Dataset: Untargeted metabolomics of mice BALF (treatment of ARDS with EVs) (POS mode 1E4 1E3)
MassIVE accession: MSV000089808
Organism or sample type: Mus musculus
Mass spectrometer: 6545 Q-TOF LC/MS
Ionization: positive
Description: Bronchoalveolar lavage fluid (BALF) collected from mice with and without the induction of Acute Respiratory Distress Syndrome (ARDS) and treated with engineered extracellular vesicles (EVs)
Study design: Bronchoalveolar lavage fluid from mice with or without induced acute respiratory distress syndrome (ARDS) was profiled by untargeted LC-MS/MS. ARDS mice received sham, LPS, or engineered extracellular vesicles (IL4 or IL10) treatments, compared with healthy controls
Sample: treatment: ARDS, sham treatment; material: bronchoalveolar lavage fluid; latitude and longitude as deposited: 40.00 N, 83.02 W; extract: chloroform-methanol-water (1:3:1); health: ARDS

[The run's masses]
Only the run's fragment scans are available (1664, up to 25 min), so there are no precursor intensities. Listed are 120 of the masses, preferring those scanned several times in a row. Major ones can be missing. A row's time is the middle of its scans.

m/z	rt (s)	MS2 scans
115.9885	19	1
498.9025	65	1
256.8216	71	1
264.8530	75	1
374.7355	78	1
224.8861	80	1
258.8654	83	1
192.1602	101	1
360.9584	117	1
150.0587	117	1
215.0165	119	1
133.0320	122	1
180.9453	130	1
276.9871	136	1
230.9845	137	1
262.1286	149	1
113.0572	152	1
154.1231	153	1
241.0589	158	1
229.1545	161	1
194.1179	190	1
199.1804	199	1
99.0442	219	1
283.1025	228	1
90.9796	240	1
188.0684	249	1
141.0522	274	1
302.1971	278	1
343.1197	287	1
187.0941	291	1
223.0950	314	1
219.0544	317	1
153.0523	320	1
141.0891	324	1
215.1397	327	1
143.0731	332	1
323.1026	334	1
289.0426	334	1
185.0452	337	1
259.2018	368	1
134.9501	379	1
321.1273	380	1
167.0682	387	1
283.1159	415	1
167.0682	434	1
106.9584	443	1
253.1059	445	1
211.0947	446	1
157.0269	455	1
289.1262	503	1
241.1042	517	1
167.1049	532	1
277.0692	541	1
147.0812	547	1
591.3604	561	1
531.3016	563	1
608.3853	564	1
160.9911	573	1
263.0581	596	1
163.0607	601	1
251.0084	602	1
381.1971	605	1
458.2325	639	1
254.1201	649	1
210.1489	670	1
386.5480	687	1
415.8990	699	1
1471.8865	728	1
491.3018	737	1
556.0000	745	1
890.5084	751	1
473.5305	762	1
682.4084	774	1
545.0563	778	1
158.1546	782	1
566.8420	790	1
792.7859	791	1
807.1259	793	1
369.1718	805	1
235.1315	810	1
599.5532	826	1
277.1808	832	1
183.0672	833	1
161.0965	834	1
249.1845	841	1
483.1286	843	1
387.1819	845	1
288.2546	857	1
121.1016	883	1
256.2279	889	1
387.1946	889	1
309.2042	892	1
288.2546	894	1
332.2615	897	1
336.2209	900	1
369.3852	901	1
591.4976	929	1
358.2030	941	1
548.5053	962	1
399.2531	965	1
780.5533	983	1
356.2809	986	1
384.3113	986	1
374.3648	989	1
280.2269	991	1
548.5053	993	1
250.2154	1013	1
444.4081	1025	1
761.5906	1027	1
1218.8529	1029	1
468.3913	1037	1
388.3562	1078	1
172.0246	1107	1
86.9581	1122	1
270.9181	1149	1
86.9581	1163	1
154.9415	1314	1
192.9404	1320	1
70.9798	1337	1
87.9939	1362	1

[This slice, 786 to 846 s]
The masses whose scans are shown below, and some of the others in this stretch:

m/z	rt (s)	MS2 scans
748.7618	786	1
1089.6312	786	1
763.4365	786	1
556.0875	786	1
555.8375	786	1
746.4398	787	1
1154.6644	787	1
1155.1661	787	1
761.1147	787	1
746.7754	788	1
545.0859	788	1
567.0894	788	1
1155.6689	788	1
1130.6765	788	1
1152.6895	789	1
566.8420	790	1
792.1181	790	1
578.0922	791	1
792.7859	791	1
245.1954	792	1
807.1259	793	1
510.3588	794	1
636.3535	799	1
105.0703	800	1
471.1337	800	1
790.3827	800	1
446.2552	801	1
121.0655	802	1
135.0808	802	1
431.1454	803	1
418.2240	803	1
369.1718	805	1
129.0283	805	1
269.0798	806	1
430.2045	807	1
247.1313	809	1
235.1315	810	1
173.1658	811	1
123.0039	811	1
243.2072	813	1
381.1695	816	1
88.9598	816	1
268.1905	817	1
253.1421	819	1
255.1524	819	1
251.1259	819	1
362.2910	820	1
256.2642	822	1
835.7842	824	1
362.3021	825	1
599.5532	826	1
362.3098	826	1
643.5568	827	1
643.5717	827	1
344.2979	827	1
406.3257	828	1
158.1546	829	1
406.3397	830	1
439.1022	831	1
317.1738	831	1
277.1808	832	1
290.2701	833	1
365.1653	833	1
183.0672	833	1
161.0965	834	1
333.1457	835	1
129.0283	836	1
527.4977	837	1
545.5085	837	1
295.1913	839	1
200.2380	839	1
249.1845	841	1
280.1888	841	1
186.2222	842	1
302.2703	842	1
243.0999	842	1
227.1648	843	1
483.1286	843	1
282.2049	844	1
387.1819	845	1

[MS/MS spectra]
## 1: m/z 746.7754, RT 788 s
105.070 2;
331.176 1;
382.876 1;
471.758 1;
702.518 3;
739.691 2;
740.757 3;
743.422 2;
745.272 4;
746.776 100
Unassigned.

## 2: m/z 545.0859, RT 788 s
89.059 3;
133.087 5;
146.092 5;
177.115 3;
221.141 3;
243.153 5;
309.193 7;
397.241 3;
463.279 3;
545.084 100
No confident match or formula.

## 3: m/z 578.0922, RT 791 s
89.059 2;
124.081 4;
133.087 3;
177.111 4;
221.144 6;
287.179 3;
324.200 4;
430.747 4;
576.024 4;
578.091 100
No annotation.

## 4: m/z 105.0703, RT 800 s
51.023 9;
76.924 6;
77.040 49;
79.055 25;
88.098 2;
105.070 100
Ion formula C8H9+; adduct and structure open. This scan alone may not settle the call.

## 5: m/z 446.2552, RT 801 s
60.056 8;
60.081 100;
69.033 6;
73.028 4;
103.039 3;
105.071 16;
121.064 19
Tentative formulas, best first: C25H36NO6+ 0.56. Assuming C25H36NO6+: fragment formulas: 121.064 C8H9O+, 105.071 C8H9+, 69.033 C4H5O+, 60.081 C3H10N+.

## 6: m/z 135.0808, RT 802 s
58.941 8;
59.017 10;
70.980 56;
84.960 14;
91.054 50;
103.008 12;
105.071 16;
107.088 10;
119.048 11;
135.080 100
Likely formula C9H10O ([M+H]+, ion C9H11O+).

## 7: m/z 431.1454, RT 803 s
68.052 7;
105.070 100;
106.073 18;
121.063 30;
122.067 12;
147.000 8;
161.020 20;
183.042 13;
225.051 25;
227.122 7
No annotation.

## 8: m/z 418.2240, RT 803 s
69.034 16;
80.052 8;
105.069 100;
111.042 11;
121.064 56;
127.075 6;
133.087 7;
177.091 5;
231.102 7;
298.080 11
Tentative composition C23H32NO6+. This scan alone may not settle the call. (p = 0.72).
Peaks: m/z 231.102 C14H15O3+ (C9H17NO3 lost) | m/z 177.091 C11H13O2+ | m/z 127.075 C7H11O2+ | m/z 121.064 C8H9O+ | m/z 105.069 C8H9+ | m/z 69.034 C4H5O+

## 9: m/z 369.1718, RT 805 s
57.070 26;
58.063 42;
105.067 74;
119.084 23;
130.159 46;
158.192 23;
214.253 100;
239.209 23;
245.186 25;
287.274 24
Not annotated.

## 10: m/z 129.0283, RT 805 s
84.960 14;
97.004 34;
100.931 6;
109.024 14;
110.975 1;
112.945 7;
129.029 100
Reads as inorganic or metal-containing ion. This scan alone may not settle the call. (p = 0.69)

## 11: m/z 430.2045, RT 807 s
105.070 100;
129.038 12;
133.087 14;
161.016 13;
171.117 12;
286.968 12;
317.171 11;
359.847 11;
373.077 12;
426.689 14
Unknown.

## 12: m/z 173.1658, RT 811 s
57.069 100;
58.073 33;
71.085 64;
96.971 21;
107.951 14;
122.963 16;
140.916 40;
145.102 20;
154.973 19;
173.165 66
Tentative composition C9H21N2O+. This scan alone may not settle the call.

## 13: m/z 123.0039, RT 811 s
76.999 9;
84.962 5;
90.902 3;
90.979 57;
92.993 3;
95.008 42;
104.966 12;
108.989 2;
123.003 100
Reads as inorganic or metal-containing ion. This scan alone may not settle the call. (p = 0.74)

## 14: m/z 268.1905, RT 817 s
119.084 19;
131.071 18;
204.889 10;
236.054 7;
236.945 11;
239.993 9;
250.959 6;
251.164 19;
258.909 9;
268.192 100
Tentative composition C15H26NO3+.

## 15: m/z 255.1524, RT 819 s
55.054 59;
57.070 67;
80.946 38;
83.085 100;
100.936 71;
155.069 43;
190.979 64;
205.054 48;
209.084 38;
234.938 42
No annotation.

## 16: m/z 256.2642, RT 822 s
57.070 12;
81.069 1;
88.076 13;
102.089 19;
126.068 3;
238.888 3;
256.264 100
Likely formula C16H33NO ([M+H]+, ion C16H34NO+). This scan alone may not settle the call. (p = 0.85).
Peaks: m/z 256.264 C16H34NO+ precursor | m/z 88.076 C4H10NO+ (C12H24 lost) | m/z 57.070 C4H9+ (C12H25NO lost)
Candidates, with the chance of each: 0.10 4-Dodecylmorpholine, CCCCCCCCCCCCN1CCOCC1 as [M+H]+ | 0.07 Lauryldiethanolamine, CCCCCCCCCCCCN(CCO)CCO as [M+H-H2O]+ | 0.05 Palmitamide, CCCCCCCCCCCCCCCC(N)=O as [M+H]+ | 0.78 something else

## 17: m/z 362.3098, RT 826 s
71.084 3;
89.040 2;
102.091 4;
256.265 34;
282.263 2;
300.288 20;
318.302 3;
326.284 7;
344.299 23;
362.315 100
Losses from the precursor: H2O to 344.299. Tentative formulas, best first: C20H44NO2S+ 0.13.

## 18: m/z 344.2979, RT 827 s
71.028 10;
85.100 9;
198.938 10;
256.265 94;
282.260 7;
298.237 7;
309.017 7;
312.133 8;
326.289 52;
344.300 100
Tentative formulas, best first: C20H42NOS+ 0.15.

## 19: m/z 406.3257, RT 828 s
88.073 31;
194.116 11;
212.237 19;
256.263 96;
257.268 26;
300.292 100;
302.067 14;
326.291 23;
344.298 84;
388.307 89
No annotation.

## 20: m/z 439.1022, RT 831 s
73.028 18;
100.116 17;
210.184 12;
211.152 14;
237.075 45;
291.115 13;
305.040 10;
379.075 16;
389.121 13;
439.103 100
Tentative composition C21H20NaO9+. This scan alone may not settle the call.

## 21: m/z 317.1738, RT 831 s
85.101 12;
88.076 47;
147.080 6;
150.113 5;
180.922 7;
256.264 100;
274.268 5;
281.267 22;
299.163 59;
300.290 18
Losses from the precursor: H2O to 299.163.

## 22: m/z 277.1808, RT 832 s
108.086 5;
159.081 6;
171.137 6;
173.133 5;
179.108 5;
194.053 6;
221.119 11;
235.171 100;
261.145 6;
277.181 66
Likely formula C17H24O3 ([M+H]+, ion C17H25O3+). (p = 0.82).
Peaks: m/z 277.181 C17H25O3+ precursor | m/z 235.171 C15H23O2+ (C2H2O lost) | m/z 179.108 C11H15O2+ (C6H10O lost) | m/z 173.133 C13H17+ (C4H8O3 lost) | m/z 159.081 C11H11O+ (C6H14O2 lost)

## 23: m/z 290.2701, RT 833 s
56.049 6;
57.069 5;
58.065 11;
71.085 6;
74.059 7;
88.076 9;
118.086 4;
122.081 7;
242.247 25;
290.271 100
[M+H]+ of C16H35NO3; a weak lead is N,N-bis(2-hydroxyethyl)dodecan-1-amine oxide, CCCCCCCCCCCC[N+]([O-])(CCO)CCO or something close to it. (p = 0.51). Likely class: Organonitrogen compounds.
Peaks: m/z 290.271 C16H36NO3+ precursor | m/z 242.247 C15H32NO+ (CH4O2 lost) | m/z 122.081 C4H12NO3+ (C12H24 lost) | m/z 118.086 C5H12NO2+ (C11H24O lost) | m/z 88.076 C4H10NO+ | m/z 74.059 C3H8NO+ | m/z 71.085 C5H11+ | m/z 58.065 C3H8N+ | m/z 56.049 C3H6N+
Candidates for C16H35NO3 [M+H]+, with the chance of each: 0.48 N,N-bis(2-hydroxyethyl)dodecan-1-amine oxide, CCCCCCCCCCCC[N+]([O-])(CCO)CCO | 0.52 something else

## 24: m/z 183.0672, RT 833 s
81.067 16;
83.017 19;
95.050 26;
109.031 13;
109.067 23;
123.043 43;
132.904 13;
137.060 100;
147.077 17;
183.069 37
Losses from the precursor: C2H2O3 to 109.067.

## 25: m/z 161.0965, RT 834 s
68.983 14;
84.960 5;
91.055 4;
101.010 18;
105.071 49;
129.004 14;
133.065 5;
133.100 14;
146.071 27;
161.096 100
Likely formula C11H12O ([M+H]+, ion C11H13O+).

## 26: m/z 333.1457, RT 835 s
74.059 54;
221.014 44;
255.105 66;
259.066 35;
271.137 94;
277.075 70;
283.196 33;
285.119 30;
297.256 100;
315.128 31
Unknown.

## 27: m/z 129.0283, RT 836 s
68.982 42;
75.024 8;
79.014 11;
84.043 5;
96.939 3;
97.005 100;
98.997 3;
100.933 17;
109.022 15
Reads as inorganic or metal-containing ion. This scan alone may not settle the call. (p = 0.72)

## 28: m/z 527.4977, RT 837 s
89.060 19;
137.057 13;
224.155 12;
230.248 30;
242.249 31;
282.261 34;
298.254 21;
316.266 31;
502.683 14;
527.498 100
Unknown.

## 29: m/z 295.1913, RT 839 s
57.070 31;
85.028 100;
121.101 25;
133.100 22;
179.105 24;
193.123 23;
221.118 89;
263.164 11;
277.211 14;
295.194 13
Likely formula C17H26O4 ([M+H]+, ion C17H27O4+). (p = 0.78).
Peaks: m/z 263.164 C16H23O3+ (CH4O lost) | m/z 221.118 C13H17O3+ (C4H10O lost) | m/z 193.123 C12H17O2+ (C5H10O2 lost) | m/z 121.101 C9H13+ (C8H14O4 lost) | m/z 85.028 C4H5O2+ | m/z 57.070 C4H9+

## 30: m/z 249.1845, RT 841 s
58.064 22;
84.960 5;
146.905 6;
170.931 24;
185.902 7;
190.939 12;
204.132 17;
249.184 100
Tentative composition C14H26NaO2+. This ion alone may not settle the call.

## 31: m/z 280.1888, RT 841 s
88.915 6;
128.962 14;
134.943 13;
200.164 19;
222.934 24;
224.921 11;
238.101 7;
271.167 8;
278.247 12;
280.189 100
Ion formula C14H27NNaO3+; adduct and structure open. This ion alone may not settle the call.

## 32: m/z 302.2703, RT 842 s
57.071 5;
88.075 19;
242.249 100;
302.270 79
[M+H]+ of C17H35NO3; a weak lead is 3-[dodecyl(2-hydroxyethyl)amino]propanoic acid, CCCCCCCCCCCCN(CCO)CCC(=O)O or something close to it. (p = 0.67).
Peaks: m/z 302.270 C17H36NO3+ precursor | m/z 242.249 C15H32NO+ (C2H4O2 lost) | m/z 88.075 C4H10NO+ | m/z 57.071 C4H9+

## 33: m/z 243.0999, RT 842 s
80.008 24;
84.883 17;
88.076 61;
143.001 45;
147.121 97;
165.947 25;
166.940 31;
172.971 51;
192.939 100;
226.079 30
Ion formula C13H16NaO3+; adduct and structure open. This ion alone may not settle the call. Much of the strong signal is not assigned to this ion.

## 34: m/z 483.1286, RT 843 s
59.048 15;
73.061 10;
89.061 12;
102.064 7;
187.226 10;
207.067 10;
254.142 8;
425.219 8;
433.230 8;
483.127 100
No confident match or formula.

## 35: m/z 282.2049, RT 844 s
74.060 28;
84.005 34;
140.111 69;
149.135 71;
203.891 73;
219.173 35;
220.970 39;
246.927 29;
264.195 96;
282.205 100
Losses from the precursor: H2O to 264.195.

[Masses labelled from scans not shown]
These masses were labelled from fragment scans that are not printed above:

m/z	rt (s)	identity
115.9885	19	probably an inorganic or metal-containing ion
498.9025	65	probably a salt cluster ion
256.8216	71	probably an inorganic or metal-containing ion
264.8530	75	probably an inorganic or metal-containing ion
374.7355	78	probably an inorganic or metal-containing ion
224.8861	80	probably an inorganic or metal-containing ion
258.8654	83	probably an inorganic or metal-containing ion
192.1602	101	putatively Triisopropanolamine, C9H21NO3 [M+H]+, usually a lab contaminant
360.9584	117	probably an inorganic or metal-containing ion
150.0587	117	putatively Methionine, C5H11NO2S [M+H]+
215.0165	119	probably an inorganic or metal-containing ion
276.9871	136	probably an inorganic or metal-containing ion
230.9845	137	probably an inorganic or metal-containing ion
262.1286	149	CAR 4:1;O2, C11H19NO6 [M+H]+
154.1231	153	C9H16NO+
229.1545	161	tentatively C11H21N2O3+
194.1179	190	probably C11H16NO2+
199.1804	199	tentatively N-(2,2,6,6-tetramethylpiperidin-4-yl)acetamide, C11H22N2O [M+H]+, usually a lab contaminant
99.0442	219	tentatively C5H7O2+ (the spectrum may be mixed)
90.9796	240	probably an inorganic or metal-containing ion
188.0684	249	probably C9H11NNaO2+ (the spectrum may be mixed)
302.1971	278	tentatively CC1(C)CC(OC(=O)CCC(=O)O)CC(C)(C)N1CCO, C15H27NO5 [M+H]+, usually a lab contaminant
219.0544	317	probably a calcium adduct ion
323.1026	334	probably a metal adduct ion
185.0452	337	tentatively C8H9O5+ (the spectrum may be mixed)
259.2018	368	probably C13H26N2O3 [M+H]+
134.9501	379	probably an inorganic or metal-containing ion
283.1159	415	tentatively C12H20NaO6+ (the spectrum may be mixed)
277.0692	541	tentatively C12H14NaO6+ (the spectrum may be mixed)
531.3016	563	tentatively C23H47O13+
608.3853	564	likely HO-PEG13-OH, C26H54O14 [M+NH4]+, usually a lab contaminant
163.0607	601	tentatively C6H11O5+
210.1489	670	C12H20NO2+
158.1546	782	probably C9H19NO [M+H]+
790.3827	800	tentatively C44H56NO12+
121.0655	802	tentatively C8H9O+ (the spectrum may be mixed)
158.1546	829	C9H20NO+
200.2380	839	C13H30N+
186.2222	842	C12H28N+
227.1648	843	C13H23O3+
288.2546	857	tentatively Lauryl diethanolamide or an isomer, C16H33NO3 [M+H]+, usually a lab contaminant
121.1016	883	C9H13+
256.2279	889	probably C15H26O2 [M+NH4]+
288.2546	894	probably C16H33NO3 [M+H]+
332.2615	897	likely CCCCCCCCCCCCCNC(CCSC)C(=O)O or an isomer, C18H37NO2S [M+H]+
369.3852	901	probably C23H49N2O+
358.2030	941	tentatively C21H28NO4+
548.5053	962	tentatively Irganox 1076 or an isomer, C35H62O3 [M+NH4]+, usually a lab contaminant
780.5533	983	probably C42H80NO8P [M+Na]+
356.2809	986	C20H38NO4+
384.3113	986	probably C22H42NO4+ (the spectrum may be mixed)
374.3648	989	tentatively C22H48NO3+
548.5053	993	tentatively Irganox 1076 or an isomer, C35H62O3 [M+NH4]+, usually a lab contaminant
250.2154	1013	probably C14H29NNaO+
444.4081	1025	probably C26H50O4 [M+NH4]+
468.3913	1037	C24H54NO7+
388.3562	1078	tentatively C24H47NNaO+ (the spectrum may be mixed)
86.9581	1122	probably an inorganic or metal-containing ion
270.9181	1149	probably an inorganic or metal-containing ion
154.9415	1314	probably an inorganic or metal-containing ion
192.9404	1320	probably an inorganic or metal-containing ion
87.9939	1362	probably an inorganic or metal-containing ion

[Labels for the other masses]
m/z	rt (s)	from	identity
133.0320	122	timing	probably [M+H-NH3]+ of the molecule that gives 150.0587 (putatively Methionine)
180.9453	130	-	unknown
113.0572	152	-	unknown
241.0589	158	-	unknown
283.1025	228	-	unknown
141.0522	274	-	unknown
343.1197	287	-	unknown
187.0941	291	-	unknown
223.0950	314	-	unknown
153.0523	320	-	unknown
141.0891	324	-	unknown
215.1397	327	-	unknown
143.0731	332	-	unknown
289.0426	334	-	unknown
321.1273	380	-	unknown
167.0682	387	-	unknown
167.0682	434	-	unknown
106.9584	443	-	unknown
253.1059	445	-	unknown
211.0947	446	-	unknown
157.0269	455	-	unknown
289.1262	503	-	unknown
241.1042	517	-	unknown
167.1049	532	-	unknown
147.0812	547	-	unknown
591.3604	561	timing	probably [M+H]+ of the molecule that gives 608.3853 (likely HO-PEG13-OH), usually a lab contaminant
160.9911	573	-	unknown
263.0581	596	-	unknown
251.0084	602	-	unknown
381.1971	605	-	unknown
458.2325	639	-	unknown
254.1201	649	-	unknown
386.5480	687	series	probably a PEG-type polymer or detergent, in a series 44.026 Da apart in neutral mass
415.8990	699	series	probably a PEG-type polymer or detergent, in a series 44.026 Da apart in neutral mass
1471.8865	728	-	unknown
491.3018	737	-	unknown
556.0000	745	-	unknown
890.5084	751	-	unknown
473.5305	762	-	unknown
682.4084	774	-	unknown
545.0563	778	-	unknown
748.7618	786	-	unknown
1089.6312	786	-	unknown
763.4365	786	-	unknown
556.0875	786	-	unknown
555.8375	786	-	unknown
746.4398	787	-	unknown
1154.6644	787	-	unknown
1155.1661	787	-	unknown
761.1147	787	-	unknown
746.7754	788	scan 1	unknown
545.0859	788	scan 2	unknown
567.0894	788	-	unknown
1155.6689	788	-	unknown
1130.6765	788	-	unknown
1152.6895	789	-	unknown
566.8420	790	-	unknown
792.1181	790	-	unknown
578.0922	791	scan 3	unknown
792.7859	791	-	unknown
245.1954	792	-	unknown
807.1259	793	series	probably a PEG-type polymer or detergent, in a series 44.026 Da apart in neutral mass
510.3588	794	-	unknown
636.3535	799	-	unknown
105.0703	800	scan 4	probably C8H9+
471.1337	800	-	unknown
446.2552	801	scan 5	unknown
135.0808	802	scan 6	probably C9H10O [M+H]+
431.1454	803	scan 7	unknown
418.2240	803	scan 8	tentatively C23H32NO6+
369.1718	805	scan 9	unknown
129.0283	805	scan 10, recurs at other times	probably an inorganic or metal-containing ion (perhaps background, or a peak's tail)
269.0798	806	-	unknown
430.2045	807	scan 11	unknown
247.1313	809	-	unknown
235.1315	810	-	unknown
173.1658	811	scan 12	tentatively C9H21N2O+
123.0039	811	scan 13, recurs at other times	probably an inorganic or metal-containing ion (perhaps background, or a peak's tail)
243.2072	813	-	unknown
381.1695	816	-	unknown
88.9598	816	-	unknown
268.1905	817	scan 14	tentatively C15H26NO3+
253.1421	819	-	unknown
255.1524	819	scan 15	unknown
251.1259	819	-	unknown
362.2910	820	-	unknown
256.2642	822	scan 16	probably C16H33NO [M+H]+
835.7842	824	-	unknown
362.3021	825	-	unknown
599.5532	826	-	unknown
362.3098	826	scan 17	unknown
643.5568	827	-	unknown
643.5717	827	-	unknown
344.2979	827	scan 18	unknown
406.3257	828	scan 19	unknown
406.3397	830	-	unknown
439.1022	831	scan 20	tentatively C21H20NaO9+
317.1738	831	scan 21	unknown
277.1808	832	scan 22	probably C17H24O3 [M+H]+
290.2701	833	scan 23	tentatively N,N-bis(2-hydroxyethyl)dodecan-1-amine oxide or an isomer, C16H35NO3 [M+H]+, usually a lab contaminant
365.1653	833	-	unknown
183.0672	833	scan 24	unknown
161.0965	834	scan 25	probably C11H12O [M+H]+
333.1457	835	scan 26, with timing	probably [M+K]+ of the molecule that gives 295.1913 (C17H26O4)
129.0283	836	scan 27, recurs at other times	probably an inorganic or metal-containing ion (perhaps background, or a peak's tail)
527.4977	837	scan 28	unknown
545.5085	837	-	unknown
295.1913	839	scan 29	probably C17H26O4 [M+H]+
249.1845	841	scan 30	tentatively C14H26NaO2+
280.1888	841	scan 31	probably C14H27NNaO3+
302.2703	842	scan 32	tentatively 3-[dodecyl(2-hydroxyethyl)amino]propanoic acid or an isomer, C17H35NO3 [M+H]+, usually a lab contaminant
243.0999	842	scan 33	probably C13H16NaO3+ (the spectrum may be mixed)
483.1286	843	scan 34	unknown
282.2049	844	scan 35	unknown
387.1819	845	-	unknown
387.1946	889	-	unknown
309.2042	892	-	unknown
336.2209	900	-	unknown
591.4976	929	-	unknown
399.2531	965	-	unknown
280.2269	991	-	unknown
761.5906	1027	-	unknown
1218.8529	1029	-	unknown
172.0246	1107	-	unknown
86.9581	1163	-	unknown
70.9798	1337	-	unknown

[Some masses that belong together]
- At 117 s, 2 masses probably come from one molecule, putatively Methionine (C5H11NO2S): 150.0587 [M+H]+ and 133.0320 [M+H-NH3]+.
- At 564 s, 2 masses probably come from one molecule, likely HO-PEG13-OH (C26H54O14), usually a lab contaminant: 608.3853 [M+NH4]+ and 591.3604 [M+H]+.
- At 839 s, 2 masses probably come from one molecule, C17H26O4: 295.1913 [M+H]+ and 333.1457 [M+K]+.